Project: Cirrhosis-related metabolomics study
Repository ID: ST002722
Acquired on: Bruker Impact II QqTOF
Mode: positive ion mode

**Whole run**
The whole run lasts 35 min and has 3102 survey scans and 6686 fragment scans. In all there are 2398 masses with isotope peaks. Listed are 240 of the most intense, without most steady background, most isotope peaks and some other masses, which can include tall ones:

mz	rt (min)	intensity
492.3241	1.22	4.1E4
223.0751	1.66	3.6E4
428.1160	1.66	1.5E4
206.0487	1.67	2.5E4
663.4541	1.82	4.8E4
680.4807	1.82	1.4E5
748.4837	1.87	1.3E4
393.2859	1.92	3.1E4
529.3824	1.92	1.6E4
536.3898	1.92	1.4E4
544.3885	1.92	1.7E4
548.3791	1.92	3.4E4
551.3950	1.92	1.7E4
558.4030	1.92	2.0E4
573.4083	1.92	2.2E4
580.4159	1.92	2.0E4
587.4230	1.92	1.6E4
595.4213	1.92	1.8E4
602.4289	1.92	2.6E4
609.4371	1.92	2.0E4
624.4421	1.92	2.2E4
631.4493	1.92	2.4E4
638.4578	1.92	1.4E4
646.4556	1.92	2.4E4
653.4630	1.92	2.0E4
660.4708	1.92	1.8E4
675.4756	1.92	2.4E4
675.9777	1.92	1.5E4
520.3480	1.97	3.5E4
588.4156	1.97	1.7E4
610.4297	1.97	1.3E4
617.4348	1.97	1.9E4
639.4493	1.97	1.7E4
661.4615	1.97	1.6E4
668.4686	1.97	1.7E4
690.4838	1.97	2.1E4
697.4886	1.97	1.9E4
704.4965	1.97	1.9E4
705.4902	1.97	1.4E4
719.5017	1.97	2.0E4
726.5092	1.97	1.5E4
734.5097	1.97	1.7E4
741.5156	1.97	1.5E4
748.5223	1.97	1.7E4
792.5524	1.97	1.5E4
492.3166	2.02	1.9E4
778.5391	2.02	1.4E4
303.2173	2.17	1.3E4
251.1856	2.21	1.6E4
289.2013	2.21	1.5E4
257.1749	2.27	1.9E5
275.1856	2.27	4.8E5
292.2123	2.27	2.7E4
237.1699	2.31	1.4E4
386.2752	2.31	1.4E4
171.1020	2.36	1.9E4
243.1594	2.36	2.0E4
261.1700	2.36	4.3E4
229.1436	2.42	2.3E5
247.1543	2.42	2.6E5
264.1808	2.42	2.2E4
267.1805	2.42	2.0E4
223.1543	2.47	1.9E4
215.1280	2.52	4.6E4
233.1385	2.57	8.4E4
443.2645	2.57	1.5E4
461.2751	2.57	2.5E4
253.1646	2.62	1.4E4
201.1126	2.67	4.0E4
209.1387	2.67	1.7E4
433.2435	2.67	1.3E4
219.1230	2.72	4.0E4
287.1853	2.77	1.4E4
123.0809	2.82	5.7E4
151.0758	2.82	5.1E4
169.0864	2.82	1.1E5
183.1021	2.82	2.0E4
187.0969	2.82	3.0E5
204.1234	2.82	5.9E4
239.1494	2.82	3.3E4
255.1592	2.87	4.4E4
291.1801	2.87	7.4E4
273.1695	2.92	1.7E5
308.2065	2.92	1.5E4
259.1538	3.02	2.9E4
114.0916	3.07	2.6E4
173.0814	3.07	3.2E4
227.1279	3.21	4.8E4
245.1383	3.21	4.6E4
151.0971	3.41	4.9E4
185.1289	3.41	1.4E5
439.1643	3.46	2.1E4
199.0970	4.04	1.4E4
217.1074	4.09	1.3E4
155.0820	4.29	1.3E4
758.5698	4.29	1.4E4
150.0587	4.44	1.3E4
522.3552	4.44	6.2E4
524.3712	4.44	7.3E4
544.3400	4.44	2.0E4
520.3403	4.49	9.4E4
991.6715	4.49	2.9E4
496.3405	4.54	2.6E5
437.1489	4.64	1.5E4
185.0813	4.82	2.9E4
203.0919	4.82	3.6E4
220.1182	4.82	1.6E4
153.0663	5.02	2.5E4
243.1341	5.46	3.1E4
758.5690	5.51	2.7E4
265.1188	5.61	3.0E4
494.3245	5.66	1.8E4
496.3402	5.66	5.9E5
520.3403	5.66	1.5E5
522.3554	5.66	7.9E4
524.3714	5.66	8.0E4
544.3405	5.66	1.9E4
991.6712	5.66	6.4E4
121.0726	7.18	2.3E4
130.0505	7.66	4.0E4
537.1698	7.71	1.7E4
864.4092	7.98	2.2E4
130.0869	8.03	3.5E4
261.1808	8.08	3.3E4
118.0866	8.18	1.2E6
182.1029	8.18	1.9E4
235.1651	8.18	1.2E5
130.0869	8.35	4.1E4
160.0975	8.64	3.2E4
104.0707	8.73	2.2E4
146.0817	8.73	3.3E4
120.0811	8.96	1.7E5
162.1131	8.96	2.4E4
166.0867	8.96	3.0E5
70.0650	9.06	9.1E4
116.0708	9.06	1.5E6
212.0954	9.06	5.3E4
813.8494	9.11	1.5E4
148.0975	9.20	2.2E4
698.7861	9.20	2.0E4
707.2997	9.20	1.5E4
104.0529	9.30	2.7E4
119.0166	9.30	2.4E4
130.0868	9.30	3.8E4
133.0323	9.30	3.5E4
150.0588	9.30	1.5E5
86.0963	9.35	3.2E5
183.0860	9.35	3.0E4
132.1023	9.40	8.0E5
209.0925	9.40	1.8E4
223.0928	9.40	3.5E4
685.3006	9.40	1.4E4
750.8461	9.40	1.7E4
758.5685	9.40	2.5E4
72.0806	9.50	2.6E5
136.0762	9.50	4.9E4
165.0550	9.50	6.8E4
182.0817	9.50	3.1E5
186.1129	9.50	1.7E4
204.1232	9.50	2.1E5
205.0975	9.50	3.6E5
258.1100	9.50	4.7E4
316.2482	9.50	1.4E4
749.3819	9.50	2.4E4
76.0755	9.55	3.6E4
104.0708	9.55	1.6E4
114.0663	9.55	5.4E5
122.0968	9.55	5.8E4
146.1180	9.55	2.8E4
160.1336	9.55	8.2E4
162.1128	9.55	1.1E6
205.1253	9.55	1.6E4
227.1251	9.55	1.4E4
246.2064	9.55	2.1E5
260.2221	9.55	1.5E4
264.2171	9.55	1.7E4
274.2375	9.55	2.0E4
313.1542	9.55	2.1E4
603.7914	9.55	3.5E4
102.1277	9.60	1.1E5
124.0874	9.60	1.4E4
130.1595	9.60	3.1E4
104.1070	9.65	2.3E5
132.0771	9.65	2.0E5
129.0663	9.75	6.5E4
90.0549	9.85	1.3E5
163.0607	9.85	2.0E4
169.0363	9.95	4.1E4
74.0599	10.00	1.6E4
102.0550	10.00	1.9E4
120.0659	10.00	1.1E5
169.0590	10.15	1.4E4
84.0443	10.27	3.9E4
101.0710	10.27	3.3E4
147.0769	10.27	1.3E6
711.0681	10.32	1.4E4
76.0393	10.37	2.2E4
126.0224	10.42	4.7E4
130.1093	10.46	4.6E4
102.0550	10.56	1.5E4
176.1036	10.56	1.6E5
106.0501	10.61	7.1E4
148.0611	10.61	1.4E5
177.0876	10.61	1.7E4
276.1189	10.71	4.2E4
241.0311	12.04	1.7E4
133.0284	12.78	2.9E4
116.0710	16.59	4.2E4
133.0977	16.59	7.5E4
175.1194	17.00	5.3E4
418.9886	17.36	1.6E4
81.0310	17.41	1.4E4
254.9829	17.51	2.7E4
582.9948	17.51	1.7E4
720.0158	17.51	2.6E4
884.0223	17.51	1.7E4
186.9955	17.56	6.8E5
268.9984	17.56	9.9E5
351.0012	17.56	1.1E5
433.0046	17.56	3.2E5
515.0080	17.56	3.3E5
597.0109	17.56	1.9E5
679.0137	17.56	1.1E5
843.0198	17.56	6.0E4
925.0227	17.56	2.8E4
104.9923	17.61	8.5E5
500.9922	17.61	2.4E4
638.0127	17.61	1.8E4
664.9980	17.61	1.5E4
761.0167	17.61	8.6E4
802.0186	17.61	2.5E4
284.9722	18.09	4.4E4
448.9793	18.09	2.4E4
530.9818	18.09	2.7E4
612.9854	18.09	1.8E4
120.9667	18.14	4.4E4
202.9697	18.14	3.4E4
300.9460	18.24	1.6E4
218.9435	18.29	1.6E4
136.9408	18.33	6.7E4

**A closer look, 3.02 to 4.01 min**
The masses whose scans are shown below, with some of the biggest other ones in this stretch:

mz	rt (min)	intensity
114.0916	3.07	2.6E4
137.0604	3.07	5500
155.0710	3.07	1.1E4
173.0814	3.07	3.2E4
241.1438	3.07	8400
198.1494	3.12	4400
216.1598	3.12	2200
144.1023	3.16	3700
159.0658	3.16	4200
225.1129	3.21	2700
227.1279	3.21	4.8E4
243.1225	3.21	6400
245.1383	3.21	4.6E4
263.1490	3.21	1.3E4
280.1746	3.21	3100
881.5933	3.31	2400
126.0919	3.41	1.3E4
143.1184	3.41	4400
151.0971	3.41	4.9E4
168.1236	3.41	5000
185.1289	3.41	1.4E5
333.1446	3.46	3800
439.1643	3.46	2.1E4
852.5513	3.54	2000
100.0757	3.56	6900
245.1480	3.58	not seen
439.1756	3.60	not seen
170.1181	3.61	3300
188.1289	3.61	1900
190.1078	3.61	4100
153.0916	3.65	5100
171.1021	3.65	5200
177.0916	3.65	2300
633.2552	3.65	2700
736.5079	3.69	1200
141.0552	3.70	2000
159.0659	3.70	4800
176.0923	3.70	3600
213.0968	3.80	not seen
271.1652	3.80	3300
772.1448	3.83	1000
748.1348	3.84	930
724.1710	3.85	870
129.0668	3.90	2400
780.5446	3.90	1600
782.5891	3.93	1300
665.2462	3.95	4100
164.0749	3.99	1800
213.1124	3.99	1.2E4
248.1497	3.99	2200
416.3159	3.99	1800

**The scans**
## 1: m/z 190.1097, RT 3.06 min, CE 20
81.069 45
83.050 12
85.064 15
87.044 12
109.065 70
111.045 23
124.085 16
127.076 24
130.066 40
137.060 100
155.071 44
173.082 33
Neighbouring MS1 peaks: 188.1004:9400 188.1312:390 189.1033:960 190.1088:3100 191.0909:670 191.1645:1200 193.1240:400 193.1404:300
Ion C8H16NO4+, likely [M+NH4]+ of C8H12O4; structure open.
Annotated peaks: 81.069 = C6H9+; 83.050 = C5H7O+; 85.064 = C5H9O+; 87.044 = C4H7O2+; 109.065 = C7H9O+; 111.045 = C6H7O2+; 127.076 = C7H11O2+ loss of CH5NO2; 137.060 = C8H9O2+ loss of 2 H2O + NH3; 155.071 = C8H11O3+ loss of H2O + NH3; 173.082 = C8H13O4+ loss of NH3

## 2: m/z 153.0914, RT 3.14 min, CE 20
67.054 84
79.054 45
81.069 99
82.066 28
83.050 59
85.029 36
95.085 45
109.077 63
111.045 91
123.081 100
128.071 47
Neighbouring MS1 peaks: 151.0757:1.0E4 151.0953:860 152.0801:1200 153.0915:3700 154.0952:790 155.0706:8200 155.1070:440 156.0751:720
The ion is C9H13O2+.
Annotated peaks: 67.054 = C5H7+ loss of C4H6O2; 79.054 = C6H7+ loss of C3H6O2; 81.069 = C6H9+ loss of C3H4O2; 83.050 = C5H7O+ loss of C4H6O; 85.029 = C4H5O2+ loss of C5H8; 95.085 = C7H11+ loss of C2H2O2; 111.045 = C6H7O2+ loss of C3H6; 123.081 = C8H11O+ loss of CH2O

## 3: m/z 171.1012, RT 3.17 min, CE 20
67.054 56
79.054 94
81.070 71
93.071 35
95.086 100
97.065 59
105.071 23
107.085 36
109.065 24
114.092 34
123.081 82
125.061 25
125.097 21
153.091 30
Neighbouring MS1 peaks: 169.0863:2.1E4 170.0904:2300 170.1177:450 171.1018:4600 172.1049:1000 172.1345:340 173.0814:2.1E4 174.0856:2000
The ion is C9H15O3+.
Annotated peaks: 67.054 = C5H7+; 79.054 = C6H7+ loss of C3H8O3; 81.070 = C6H9+ loss of C3H6O3; 93.071 = C7H9+ loss of C2H6O3; 95.086 = C7H11+ loss of C2H4O3; 97.065 = C6H9O+ loss of C3H6O2; 105.071 = C8H9+; 107.085 = C8H11+ loss of CH2O2 + H2O; 109.065 = C7H9O+ loss of C2H6O2; 123.081 = C8H11O+ loss of CH4O2; 125.061 = C7H9O2+ loss of C2H6O; 125.097 = C8H13O+ loss of CH2O2; 153.091 = C9H13O2+ loss of H2O

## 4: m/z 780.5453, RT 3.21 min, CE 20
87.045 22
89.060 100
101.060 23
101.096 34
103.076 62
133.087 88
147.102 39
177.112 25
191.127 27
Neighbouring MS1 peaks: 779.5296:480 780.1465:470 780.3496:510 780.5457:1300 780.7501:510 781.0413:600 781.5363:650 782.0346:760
Low-mass fragments fit 89.060 C4H9O2+, 87.045 C4H7O2+. The spectrum may be mixed.

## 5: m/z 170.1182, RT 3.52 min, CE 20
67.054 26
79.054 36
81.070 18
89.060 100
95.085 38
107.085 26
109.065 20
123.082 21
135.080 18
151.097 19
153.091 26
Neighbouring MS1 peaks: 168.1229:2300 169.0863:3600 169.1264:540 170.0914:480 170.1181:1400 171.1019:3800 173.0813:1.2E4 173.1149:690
The ion is C9H16NO2+.
Annotated peaks: 67.054 = C5H7+; 79.054 = C6H7+ loss of C3H9NO2; 81.070 = C6H9+ loss of C3H7NO2; 95.085 = C7H11+ loss of C2H5NO2; 107.085 = C8H11+ loss of CH5NO2; 109.065 = C7H9O+ loss of C2H7NO; 123.082 = C8H11O+ loss of CH5NO; 135.080 = C9H11O+ loss of H2O + NH3; 153.091 = C9H13O2+ loss of NH3

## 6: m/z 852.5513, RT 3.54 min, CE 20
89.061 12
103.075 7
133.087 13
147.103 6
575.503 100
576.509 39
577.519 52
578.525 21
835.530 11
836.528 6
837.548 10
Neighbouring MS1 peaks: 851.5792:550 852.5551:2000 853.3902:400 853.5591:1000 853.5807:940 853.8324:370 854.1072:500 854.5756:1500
Losses from the precursor: NH3 to 835.530. Low-mass fragments fit 89.061 C4H9O2+.

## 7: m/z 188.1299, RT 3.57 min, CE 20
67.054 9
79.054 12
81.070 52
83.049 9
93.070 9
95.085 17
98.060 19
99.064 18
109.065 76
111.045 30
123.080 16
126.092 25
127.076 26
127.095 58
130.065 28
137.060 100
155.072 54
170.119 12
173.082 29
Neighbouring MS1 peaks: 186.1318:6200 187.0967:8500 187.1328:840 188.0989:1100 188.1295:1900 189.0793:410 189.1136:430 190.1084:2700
This mass peaks at the same time as that of scan 3, and the two masses fit one molecule, C9H14O3, as [M+H]+ there and [M+NH4]+ here. So this ion is probably C9H18NO3+.

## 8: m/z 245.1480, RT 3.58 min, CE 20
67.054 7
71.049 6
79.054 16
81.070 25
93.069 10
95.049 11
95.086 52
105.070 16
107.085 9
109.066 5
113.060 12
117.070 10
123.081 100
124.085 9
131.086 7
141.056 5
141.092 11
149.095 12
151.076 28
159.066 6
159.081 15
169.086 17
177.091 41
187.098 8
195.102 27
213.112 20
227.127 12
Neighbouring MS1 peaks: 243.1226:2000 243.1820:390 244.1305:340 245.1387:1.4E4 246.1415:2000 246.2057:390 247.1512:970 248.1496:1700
Candidate ion formulas, none certain: C11H21N2O4+ 0.12.

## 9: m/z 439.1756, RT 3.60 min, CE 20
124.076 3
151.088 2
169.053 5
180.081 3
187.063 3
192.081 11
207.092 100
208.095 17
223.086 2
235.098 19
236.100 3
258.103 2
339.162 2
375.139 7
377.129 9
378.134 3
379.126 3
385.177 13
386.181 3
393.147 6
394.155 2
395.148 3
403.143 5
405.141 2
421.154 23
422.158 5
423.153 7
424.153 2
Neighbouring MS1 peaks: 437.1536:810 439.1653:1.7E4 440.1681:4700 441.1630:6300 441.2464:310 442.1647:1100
Ion formula probably C25H23N6S+.
Annotated peaks: 169.053 = C6H9N4S+; 192.081 = C14H10N+; 207.092 = C14H11N2+; 235.098 = C14H11N4+

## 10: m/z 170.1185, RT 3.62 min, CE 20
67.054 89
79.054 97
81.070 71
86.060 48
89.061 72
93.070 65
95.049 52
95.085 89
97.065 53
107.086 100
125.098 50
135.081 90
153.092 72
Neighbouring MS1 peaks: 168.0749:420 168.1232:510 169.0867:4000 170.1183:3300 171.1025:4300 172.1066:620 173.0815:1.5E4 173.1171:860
The ion is C9H16NO2+.
Annotated peaks: 67.054 = C5H7+; 79.054 = C6H7+ loss of C3H9NO2; 81.070 = C6H9+ loss of C3H7NO2; 86.060 = C4H8NO+ loss of C5H8O; 93.070 = C7H9+ loss of C2H7NO2; 95.049 = C6H7O+ loss of C3H9NO; 95.085 = C7H11+ loss of C2H5NO2; 97.065 = C6H9O+ loss of C3H7NO; 107.086 = C8H11+ loss of CH5NO2; 125.098 = C8H13O+ loss of CH3NO; 135.081 = C9H11O+ loss of H2O + NH3; 153.092 = C9H13O2+ loss of NH3

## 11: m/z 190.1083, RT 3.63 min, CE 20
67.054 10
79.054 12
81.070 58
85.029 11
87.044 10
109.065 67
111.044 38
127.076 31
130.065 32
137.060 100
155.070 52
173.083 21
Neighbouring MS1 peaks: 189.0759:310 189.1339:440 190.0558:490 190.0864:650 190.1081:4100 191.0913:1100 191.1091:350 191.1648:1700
The ion is C8H16NO4+.
Annotated peaks: 67.054 = C5H7+; 79.054 = C6H7+; 81.070 = C6H9+; 85.029 = C4H5O2+; 87.044 = C4H7O2+; 109.065 = C7H9O+; 111.044 = C6H7O2+; 127.076 = C7H11O2+ loss of CH5NO2; 137.060 = C8H9O2+ loss of 2 H2O + NH3; 155.070 = C8H11O3+ loss of H2O + NH3

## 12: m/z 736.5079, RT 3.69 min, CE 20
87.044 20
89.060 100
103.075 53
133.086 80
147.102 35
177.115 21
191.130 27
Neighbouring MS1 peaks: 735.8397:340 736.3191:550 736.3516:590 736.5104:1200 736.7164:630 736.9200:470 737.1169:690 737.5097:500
Low-mass fragments fit 89.060 C4H9O2+, 87.044 C4H7O2+. Candidate ion formulas, none certain: C38H75NO10P+ 0.19. The spectrum may be mixed.

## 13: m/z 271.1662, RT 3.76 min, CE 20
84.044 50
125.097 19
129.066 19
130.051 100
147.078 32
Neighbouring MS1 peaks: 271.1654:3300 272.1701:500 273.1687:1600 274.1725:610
Ion C13H23N2O4+, likely [M+H]+ of C13H22N2O4; structure open. Class: Carboxylic acids and derivatives.
Annotated peaks: 84.044 = C4H6NO+; 125.097 = C8H13O+; 129.066 = C5H9N2O2+; 130.051 = C5H8NO3+; 147.078 = C5H11N2O3+

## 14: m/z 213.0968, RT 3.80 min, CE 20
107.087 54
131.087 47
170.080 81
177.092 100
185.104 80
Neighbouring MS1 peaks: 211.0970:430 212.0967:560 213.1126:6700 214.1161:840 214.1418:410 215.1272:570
Ion formula probably C8H13N4O3+. This scan alone may not settle the call.

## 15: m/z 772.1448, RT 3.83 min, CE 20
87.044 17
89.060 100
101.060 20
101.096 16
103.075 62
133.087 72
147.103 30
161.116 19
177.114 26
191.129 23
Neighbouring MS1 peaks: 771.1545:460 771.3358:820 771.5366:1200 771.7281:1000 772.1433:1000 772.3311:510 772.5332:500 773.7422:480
Low-mass fragments fit 89.060 C4H9O2+, 87.044 C4H7O2+. The spectrum may be mixed.

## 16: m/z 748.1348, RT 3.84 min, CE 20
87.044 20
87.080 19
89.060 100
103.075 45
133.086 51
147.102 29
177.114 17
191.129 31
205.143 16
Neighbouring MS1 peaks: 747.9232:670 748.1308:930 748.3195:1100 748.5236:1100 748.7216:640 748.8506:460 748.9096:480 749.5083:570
Low-mass fragments fit 89.060 C4H9O2+, 87.044 C4H7O2+. The spectrum may be mixed.

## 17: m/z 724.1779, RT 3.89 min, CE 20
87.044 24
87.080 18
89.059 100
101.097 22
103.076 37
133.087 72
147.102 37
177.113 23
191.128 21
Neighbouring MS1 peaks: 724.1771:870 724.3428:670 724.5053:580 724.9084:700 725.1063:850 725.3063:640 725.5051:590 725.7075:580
Low-mass fragments fit 89.059 C4H9O2+, 87.044 C4H7O2+. Candidate ion formulas, none certain: C24H38NO24+ 0.12. The spectrum may be mixed.

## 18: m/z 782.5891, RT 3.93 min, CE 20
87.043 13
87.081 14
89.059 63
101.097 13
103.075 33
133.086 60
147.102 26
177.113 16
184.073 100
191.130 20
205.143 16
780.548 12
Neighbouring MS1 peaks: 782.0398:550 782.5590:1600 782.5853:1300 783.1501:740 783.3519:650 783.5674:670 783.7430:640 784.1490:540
Low-mass fragments fit 89.059 C4H9O2+, 87.043 C4H7O2+. The spectrum may be mixed.

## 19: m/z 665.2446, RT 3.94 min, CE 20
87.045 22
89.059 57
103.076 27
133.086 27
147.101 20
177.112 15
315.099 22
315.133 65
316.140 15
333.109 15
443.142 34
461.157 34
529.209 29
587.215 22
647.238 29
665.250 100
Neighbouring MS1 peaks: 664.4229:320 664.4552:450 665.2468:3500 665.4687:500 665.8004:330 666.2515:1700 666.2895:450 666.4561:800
Losses from the precursor: H2O to 647.238. Low-mass fragments fit 89.059 C4H9O2+, 87.045 C4H7O2+.

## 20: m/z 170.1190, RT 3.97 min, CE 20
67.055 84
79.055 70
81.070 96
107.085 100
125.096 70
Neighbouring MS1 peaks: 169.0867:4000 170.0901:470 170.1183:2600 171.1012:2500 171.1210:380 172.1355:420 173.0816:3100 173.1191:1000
The ion is C9H16NO2+.
Annotated peaks: 67.055 = C5H7+; 79.055 = C6H7+ loss of C3H9NO2; 81.070 = C6H9+ loss of C3H7NO2; 107.085 = C8H11+ loss of CH5NO2; 125.096 = C8H13O+ loss of CH3NO

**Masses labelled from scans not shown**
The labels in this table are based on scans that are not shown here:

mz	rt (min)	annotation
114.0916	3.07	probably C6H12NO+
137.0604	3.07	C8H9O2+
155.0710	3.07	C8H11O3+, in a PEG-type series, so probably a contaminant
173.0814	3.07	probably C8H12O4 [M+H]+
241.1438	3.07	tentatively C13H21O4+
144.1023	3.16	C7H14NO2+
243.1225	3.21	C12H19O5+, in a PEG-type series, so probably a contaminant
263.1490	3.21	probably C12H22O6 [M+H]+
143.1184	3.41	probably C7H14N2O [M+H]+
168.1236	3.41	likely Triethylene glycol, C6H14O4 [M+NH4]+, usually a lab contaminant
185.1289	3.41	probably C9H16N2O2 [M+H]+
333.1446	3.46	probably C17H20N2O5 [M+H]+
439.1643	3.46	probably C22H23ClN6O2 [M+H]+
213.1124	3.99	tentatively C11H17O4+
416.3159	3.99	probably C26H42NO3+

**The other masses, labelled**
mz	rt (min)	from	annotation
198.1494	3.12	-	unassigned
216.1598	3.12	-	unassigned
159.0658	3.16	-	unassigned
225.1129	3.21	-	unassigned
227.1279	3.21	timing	probably [M+H-2H2O]+ of the molecule that gives 263.1490 (C12H22O6)
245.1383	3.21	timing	probably [M+H-H2O]+ of the molecule that gives 263.1490 (C12H22O6)
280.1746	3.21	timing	probably [M+NH4]+ of the molecule that gives 263.1490 (C12H22O6)
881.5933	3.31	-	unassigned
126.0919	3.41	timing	probably [M+H-NH3]+ of the molecule that gives 143.1184 (C7H14N2O)
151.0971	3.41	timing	probably [M+H]+ of the molecule that gives 168.1236 (likely Triethylene glycol), usually a lab contaminant
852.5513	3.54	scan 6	unassigned
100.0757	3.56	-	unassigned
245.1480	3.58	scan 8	unassigned
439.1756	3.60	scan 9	tentatively C25H23N6S+ (not in the survey scan, so doubtful)
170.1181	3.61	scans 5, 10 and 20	C9H16NO2+
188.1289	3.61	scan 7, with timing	probably [M+NH4]+ of the molecule that gives 171.1021 (C9H14O3)
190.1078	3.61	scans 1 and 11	probably C8H12O4 [M+NH4]+
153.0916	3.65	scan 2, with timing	probably [M+H-H2O]+ of the molecule that gives 171.1021 (C9H14O3)
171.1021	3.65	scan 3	C9H15O3+, which with 188.1289 and 153.0916 fits [M+H]+ of C9H14O3
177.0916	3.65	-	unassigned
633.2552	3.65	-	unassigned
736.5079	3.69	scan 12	unassigned
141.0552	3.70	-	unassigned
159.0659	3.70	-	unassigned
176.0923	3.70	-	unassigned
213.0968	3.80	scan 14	tentatively C8H13N4O3+ (not in the survey scan, so doubtful)
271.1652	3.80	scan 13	probably C13H22N2O4 [M+H]+
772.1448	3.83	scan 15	unassigned
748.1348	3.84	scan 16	unassigned
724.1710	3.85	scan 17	unassigned
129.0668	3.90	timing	probably an in-source fragment of the molecule that gives 271.1652 (C13H22N2O4)
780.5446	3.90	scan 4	unassigned
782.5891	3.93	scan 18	unassigned
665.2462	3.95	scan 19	unassigned
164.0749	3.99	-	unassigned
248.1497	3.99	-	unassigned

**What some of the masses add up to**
- At 3.21 min, 4 masses probably come from one molecule, C12H22O6: 263.1490 [M+H]+, 280.1746 [M+NH4]+, 245.1383 [M+H-H2O]+ and 227.1279 [M+H-2H2O]+.
- At 3.41 min, 2 masses probably come from one molecule, likely Triethylene glycol (C6H14O4), usually a lab contaminant: 168.1236 [M+NH4]+ and 151.0971 [M+H]+.
- At 3.41 min, 2 masses probably come from one molecule, C7H14N2O: 143.1184 [M+H]+ and 126.0919 [M+H-NH3]+.
- At 3.65 min, 3 masses probably come from one molecule, C9H14O3: 171.1021 [M+H]+, 188.1289 [M+NH4]+ and 153.0916 [M+H-H2O]+.
- At 3.80 min, 2 masses probably come from one molecule, C13H22N2O4: 271.1652 [M+H]+ and 129.0668 fragment.